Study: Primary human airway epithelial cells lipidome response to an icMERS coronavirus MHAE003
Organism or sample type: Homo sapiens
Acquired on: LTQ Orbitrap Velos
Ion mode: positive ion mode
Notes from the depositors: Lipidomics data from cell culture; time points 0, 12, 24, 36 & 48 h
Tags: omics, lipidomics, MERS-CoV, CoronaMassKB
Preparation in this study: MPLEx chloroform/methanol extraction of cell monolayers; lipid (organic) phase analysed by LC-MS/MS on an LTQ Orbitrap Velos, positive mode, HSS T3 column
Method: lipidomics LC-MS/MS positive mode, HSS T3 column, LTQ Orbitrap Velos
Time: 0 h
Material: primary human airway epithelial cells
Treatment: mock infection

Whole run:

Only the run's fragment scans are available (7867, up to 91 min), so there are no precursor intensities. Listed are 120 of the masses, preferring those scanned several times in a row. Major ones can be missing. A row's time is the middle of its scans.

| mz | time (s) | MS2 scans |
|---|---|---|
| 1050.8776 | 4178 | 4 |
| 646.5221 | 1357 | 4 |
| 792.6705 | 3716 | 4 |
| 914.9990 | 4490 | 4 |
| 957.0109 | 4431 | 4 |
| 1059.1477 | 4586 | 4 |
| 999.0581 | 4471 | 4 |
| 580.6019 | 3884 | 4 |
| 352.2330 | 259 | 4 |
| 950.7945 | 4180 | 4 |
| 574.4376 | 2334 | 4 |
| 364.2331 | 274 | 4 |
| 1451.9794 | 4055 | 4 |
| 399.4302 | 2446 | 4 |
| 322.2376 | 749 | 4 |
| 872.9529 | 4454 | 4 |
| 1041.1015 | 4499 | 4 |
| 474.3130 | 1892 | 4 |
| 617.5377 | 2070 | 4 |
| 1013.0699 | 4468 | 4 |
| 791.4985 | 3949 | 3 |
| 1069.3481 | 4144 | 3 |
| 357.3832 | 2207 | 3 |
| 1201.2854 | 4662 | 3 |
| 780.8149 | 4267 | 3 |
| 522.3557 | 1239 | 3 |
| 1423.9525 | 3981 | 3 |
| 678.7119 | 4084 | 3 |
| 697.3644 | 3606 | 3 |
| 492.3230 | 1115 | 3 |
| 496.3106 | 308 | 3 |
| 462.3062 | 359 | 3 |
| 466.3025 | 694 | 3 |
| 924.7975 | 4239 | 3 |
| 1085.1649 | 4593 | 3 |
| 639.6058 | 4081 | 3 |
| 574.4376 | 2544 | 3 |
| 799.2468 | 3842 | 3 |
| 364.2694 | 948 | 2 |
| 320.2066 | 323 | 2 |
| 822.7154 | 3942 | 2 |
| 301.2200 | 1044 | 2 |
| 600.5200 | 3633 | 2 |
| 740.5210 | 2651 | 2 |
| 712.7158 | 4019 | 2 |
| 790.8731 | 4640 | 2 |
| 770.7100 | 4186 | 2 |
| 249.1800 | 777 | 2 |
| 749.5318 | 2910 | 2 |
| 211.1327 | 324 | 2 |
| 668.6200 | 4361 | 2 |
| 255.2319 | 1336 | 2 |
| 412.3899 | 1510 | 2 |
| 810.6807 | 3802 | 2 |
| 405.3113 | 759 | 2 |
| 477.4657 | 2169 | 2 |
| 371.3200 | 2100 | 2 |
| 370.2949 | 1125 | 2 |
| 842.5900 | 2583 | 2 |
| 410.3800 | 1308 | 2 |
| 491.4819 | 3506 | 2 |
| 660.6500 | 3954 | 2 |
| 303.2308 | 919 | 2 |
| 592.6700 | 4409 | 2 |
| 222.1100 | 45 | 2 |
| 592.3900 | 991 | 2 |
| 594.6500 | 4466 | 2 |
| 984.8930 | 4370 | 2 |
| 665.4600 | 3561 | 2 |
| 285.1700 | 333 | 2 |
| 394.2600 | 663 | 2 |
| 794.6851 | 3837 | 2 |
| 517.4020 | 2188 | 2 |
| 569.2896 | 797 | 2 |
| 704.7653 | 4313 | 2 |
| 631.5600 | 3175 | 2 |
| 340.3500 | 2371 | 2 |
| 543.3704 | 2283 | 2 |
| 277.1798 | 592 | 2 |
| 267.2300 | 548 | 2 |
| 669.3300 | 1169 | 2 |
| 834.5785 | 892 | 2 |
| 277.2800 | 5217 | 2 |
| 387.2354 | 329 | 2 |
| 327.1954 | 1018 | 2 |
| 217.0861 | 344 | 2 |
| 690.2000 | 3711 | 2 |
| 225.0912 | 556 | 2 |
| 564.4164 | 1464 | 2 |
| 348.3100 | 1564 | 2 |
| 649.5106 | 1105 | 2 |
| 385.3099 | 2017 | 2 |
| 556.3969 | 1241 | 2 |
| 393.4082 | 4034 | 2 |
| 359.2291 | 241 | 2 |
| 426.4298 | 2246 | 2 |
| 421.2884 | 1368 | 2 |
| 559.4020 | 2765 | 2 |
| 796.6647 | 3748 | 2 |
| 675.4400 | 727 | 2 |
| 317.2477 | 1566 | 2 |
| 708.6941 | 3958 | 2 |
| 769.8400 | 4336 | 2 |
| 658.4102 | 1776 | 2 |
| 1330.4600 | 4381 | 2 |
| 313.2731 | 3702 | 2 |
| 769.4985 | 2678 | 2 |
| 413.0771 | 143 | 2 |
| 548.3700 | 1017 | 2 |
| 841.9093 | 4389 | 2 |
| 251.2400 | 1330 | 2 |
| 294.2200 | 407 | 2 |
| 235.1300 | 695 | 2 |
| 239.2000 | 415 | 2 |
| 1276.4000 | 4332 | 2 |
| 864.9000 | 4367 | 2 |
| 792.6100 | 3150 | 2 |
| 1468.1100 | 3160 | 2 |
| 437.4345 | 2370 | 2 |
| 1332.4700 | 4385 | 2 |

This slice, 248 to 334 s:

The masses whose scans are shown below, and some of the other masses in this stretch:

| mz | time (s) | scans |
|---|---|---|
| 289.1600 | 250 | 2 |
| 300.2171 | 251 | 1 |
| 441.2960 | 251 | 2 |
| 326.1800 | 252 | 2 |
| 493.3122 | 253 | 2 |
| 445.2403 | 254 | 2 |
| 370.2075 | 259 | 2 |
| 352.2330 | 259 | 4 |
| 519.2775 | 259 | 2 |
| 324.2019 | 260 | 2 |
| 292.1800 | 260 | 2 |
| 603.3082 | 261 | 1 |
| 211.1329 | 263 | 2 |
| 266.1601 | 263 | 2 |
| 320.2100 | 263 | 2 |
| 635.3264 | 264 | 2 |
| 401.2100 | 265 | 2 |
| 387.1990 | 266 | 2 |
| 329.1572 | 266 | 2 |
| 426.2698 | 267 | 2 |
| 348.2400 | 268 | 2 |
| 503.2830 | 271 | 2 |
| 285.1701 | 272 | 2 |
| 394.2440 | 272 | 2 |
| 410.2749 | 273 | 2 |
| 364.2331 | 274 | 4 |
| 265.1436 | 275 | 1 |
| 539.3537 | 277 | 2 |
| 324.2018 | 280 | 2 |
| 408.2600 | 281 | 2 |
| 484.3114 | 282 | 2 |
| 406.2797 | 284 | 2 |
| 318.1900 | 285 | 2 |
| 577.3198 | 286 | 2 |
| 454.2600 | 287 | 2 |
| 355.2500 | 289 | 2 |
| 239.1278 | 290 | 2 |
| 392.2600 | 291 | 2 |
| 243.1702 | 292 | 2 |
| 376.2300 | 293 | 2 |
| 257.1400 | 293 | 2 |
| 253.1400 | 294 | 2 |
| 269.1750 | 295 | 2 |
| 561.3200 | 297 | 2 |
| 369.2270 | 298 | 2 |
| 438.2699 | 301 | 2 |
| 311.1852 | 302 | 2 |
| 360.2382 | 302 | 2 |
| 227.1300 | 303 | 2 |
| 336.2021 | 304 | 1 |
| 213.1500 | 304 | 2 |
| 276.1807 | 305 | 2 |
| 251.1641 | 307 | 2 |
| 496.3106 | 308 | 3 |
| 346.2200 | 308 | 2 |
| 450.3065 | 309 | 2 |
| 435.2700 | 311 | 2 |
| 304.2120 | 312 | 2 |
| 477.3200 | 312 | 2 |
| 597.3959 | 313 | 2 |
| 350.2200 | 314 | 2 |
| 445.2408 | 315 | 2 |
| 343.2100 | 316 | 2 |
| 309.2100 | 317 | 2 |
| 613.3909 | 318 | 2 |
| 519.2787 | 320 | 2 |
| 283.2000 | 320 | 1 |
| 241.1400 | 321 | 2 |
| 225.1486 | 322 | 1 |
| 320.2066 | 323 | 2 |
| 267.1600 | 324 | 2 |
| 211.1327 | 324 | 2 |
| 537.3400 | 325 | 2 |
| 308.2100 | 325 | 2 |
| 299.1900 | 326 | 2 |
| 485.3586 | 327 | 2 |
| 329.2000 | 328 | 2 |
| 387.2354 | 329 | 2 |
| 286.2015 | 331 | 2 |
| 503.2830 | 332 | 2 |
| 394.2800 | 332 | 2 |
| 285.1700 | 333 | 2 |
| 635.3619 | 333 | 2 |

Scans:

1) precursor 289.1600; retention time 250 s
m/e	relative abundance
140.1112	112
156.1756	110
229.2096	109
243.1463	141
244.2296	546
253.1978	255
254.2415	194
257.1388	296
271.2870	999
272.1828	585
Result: By mass alone: 156.1756 C10H22N+.

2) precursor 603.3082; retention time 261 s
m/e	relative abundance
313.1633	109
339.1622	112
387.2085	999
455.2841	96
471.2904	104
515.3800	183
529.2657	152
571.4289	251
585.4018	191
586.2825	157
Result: Losses from the precursor: NH3 to 586.2825. Ranked ion formulas (unconfirmed): C28H47N2O12+ 0.15; C35H43N2O7+ 0.09.

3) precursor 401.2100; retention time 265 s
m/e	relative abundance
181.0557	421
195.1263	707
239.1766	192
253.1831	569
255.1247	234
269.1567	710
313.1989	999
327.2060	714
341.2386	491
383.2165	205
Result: Ranked ion formulas (unconfirmed): C19H33N2O5S+ 0.09.

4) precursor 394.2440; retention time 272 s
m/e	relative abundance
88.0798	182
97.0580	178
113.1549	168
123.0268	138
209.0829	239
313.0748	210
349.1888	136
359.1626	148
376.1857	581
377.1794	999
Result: Losses from the precursor: C2H7N to 349.1888.

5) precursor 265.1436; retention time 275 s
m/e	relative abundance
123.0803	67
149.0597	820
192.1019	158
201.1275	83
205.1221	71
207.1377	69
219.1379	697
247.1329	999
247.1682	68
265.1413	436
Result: Assigned ions: 247.1329 C15H19O3+, 219.1379 C14H19O2+, 207.1377 C13H19O2+, 205.1221 C13H17O2+, 201.1275 C14H17O+, 149.0597 C9H9O2+. Composition C15H21O4+; not identified further. Estimated probability 1.00.

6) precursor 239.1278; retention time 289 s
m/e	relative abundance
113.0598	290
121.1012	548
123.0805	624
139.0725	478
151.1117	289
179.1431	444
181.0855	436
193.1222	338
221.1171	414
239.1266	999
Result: Composition C13H19O4+; not identified further. Estimated probability 0.99.

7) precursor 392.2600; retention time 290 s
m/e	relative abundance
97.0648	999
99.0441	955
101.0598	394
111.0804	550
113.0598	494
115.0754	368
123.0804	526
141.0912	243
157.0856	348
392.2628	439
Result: No confident match or formula.

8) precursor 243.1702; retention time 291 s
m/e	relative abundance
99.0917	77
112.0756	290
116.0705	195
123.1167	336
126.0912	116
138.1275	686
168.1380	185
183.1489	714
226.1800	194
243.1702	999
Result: Losses from the precursor: C2H4O2 to 183.1489, C2H5NO2 to 168.1380. C12H23N2O3+; most likely C12H22N2O3 as [M+H]+. No structure assigned. Estimated probability 0.87.

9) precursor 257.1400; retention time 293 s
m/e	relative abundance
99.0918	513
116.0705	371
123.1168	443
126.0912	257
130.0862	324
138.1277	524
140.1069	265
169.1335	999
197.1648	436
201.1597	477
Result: Tentative composition C13H21O5+. This spectrum alone may not be enough to confirm it.

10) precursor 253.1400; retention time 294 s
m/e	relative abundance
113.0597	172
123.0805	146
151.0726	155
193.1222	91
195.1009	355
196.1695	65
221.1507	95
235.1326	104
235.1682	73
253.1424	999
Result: Unassigned.

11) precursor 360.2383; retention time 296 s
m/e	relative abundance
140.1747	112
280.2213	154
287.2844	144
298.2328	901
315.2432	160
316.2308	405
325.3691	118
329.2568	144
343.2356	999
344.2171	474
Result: Tentative composition C18H34NO6+.

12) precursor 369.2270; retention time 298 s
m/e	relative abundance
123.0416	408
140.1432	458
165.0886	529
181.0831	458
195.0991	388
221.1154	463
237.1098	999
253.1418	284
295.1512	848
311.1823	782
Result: By mass alone: 140.1432 C9H18N+.

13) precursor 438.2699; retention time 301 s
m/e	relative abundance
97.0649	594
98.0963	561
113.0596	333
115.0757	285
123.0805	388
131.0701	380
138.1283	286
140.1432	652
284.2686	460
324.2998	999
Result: Tentative composition C20H40NO9+. A better scan would help confirm this. Estimated probability 0.59.

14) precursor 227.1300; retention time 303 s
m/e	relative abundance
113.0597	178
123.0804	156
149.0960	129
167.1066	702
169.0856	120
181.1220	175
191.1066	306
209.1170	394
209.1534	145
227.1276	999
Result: C12H19O4+; most likely C12H18O4 as [M+H]+. No structure assigned. Estimated probability 0.75.

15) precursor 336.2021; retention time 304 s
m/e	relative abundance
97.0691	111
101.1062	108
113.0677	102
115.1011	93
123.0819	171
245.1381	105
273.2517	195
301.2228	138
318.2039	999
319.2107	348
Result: Losses from the precursor: C3H9NO2 to 245.1381. By mass alone: 101.1062 C5H13N2+.

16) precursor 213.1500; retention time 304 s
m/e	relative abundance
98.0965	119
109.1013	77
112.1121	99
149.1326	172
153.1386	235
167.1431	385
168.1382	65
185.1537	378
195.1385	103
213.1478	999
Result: Assigned product ions: 195.1385 C12H19O2+, 185.1537 C11H21O2+, 167.1431 C11H19O+, 149.1326 C11H17+, 109.1013 C8H13+. C12H21O3+; most likely C12H20O3 as [M+H]+. No structure assigned. Estimated probability 0.72.

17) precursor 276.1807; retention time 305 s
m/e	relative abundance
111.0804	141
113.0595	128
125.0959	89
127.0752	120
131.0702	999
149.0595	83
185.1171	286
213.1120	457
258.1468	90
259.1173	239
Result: Losses from the precursor: C3H9NO2 to 185.1171. Tentative composition C13H26NO5+. This ion alone may not settle the call. Estimated probability 0.65.

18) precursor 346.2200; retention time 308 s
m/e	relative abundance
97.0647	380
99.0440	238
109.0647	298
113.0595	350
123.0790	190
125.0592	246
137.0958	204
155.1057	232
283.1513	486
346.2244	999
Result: Tentative composition C17H32NO6+. A better scan would help confirm this. Estimated probability 0.77.

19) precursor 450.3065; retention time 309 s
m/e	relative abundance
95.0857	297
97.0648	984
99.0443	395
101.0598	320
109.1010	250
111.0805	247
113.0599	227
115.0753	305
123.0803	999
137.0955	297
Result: By mass alone: 109.1010 C8H13+, 95.0857 C7H11+. Ranked ion formulas (unconfirmed): C22H44NO8+ 0.50.

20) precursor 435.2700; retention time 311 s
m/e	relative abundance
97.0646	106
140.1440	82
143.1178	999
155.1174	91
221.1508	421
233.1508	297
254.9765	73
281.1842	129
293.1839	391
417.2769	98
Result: By mass alone: 140.1440 C9H18N+. Ranked ion formulas (unconfirmed): C20H39N2O8+ 0.18.

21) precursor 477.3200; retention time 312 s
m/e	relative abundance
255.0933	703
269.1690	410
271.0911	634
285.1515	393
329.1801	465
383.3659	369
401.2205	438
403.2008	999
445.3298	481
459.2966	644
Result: Tentative composition C28H45O6+. A better scan would help confirm this. Much of the strong signal is not assigned to this ion.

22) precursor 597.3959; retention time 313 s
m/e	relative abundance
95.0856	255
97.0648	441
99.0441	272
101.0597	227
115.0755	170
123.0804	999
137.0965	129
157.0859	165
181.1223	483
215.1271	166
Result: By mass alone: 95.0856 C7H11+.

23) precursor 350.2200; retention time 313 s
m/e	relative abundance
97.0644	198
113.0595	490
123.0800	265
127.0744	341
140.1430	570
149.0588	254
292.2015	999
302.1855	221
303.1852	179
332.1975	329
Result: By mass alone: 140.1430 C9H18N+.

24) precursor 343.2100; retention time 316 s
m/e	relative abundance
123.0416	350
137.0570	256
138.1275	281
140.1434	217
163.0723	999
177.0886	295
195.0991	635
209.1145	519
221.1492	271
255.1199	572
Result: By mass alone: 140.1434 C9H18N+, 138.1275 C9H16N+.

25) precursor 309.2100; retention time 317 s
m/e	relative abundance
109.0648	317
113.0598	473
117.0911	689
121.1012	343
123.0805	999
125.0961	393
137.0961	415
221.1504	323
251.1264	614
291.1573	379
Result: By mass alone: 121.1012 C9H13+.

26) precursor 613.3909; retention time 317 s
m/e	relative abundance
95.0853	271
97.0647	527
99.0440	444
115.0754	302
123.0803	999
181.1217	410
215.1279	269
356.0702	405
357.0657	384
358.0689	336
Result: By mass alone: 95.0853 C7H11+.

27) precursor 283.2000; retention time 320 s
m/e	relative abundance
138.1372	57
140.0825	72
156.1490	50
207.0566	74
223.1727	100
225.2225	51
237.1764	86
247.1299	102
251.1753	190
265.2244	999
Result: Losses from the precursor: CH4O to 251.1753.

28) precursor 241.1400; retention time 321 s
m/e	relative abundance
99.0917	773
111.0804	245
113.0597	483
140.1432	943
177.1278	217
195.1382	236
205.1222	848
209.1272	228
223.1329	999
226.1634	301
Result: Unassigned.

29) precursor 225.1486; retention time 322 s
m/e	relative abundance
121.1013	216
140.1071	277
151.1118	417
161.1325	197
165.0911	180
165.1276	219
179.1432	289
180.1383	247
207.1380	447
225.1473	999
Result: Composition C13H21O3+; not identified further. This ion alone may not settle the call. Estimated probability 0.97.

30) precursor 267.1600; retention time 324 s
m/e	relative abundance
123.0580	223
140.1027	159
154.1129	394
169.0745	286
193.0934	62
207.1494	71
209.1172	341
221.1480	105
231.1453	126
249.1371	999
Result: Composition C15H23O4+; not identified further. A better scan would help confirm this. Much of the strong signal is not assigned to this ion.

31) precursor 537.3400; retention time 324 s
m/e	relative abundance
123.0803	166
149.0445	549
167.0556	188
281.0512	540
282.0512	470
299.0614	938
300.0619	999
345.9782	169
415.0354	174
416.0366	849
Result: No confident match or formula.

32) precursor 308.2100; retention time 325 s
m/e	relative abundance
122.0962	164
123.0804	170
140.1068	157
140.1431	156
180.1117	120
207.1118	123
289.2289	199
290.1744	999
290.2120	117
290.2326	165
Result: By mass alone: 140.1431 C9H18N+, 122.0962 C8H12N+.

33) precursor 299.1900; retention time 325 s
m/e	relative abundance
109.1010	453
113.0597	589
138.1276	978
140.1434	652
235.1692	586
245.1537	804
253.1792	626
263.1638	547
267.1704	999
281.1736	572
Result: By mass alone: 140.1434 C9H18N+, 138.1276 C9H16N+, 109.1010 C8H13+.

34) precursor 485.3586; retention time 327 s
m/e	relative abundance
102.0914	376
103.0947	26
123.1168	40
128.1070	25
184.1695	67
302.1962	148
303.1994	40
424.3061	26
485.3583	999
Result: [M+H]+ of C26H48N2O6, probably CC1(C)CC(OC(=O)CCC(=O)OC2CC(C)(C)N(CCO)C(C)(C)C2)CC(C)(C)N1CCO. Estimated probability 0.71. Class: Piperidines.
Possible structures for C26H48N2O6 [M+H]+ (probability): CC1(C)CC(OC(=O)CCC(=O)OC2CC(C)(C)N(CCO)C(C)(C)C2)CC(C)(C)N1CCO (0.71); CCON1C(C)(C)CC(OC(=O)CCC(=O)OC2CC(C)(C)N(OCC)C(C)(C)C2)CC1(C)C (0.04); other (0.25)

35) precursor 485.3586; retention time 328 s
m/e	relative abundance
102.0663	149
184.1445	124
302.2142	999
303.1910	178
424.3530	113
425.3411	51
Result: Composition C26H49N2O6+; not identified further. A better scan would help confirm this. Much of the strong signal is not assigned to this ion.

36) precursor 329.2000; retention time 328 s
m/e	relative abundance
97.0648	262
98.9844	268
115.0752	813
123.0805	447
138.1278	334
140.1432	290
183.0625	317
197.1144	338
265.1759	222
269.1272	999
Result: By mass alone: 140.1432 C9H18N+, 138.1278 C9H16N+.

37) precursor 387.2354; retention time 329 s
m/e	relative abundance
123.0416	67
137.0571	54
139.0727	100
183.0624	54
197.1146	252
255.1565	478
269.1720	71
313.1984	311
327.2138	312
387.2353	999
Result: Losses from the precursor: C2H4O2 to 327.2138. Peaks explained: 327.2138 C16H32NaO5+, 255.1565 C12H24NaO4+. C18H36NaO7+; most likely C18H36O7 as [M+Na]+. No structure assigned. Estimated probability 0.72.

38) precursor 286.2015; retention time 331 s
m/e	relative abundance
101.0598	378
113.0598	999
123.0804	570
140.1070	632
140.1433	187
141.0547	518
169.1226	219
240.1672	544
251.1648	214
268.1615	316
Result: Losses from the precursor: H2O + NH3 to 251.1648, C6H10O4 to 140.1433. Tentative composition C15H28NO4+. A better scan would help confirm this. Estimated probability 0.78.

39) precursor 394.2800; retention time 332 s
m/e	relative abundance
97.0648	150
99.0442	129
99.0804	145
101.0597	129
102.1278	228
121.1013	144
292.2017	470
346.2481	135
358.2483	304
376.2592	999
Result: By mass alone: 121.1013 C9H13+, 102.1278 C6H16N+.

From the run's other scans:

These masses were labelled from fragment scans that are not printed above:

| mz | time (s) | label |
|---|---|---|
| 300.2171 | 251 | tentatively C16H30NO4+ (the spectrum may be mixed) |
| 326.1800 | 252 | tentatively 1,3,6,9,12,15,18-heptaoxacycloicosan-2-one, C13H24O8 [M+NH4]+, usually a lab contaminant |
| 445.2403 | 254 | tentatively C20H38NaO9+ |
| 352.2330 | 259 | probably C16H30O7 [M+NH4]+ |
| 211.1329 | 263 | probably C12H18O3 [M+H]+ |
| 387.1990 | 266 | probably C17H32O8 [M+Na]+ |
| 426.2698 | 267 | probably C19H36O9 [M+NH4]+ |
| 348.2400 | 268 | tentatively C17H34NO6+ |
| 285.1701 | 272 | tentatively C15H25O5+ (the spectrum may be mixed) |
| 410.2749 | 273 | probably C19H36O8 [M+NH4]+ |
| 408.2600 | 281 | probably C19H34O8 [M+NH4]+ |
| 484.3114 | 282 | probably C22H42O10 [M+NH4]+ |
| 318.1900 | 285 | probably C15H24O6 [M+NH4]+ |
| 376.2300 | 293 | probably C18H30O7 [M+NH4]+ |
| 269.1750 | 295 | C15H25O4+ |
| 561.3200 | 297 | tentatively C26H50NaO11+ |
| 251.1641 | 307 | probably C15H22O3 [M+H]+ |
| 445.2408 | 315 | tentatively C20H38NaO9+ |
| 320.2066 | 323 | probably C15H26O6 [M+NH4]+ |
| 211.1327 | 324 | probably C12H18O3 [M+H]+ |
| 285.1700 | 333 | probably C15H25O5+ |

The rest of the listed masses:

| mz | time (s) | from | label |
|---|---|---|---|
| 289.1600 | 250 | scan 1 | unknown |
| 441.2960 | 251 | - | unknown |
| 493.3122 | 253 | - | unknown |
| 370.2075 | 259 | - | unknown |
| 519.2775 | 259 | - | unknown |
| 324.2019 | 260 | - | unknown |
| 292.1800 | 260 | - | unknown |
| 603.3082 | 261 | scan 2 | unknown |
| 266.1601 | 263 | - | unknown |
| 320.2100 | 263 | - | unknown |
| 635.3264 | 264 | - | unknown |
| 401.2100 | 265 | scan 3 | unknown |
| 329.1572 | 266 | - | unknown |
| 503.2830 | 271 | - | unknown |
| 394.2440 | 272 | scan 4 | unknown |
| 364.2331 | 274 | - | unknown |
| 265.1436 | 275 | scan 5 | C15H21O4+ |
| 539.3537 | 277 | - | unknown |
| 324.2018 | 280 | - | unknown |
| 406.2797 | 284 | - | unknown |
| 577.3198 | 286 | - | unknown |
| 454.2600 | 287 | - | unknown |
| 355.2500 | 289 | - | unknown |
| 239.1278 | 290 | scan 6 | C13H19O4+ |
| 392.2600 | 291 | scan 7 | unknown |
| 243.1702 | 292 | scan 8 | probably C12H22N2O3 [M+H]+ |
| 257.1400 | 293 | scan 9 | tentatively C13H21O5+ |
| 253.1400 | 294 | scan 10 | unknown |
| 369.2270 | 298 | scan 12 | unknown |
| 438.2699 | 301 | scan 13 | tentatively C20H40NO9+ |
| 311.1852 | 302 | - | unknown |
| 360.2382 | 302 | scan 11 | tentatively C18H34NO6+ |
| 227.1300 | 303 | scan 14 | probably C12H18O4 [M+H]+ |
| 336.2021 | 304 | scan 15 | unknown |
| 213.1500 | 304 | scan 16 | probably C12H20O3 [M+H]+ |
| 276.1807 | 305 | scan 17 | tentatively C13H26NO5+ |
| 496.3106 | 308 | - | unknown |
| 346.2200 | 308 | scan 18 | tentatively C17H32NO6+ |
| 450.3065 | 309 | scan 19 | unknown |
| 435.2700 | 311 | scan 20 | unknown |
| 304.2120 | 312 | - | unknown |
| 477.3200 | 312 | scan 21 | tentatively C28H45O6+ (the spectrum may be mixed) |
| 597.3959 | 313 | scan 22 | unknown |
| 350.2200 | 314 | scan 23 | unknown |
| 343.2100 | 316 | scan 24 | unknown |
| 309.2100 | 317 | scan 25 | unknown |
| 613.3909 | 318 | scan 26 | unknown |
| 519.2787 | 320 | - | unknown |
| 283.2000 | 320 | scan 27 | unknown |
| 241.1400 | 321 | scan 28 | unknown |
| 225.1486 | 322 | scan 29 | probably C13H21O3+ |
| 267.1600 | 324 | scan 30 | probably C15H23O4+ (the spectrum may be mixed) |
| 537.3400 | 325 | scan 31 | unknown |
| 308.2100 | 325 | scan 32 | unknown |
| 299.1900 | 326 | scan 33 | unknown |
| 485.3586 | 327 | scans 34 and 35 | likely CC1(C)CC(OC(=O)CCC(=O)OC2CC(C)(C)N(CCO)C(C)(C)C2)CC(C)(C)N1CCO, C26H48N2O6 [M+H]+, usually a lab contaminant |
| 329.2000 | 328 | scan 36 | unknown |
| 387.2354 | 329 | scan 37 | probably C18H36O7 [M+Na]+ |
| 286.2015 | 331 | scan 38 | tentatively C15H28NO4+ |
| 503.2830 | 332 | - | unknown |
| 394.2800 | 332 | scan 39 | unknown |
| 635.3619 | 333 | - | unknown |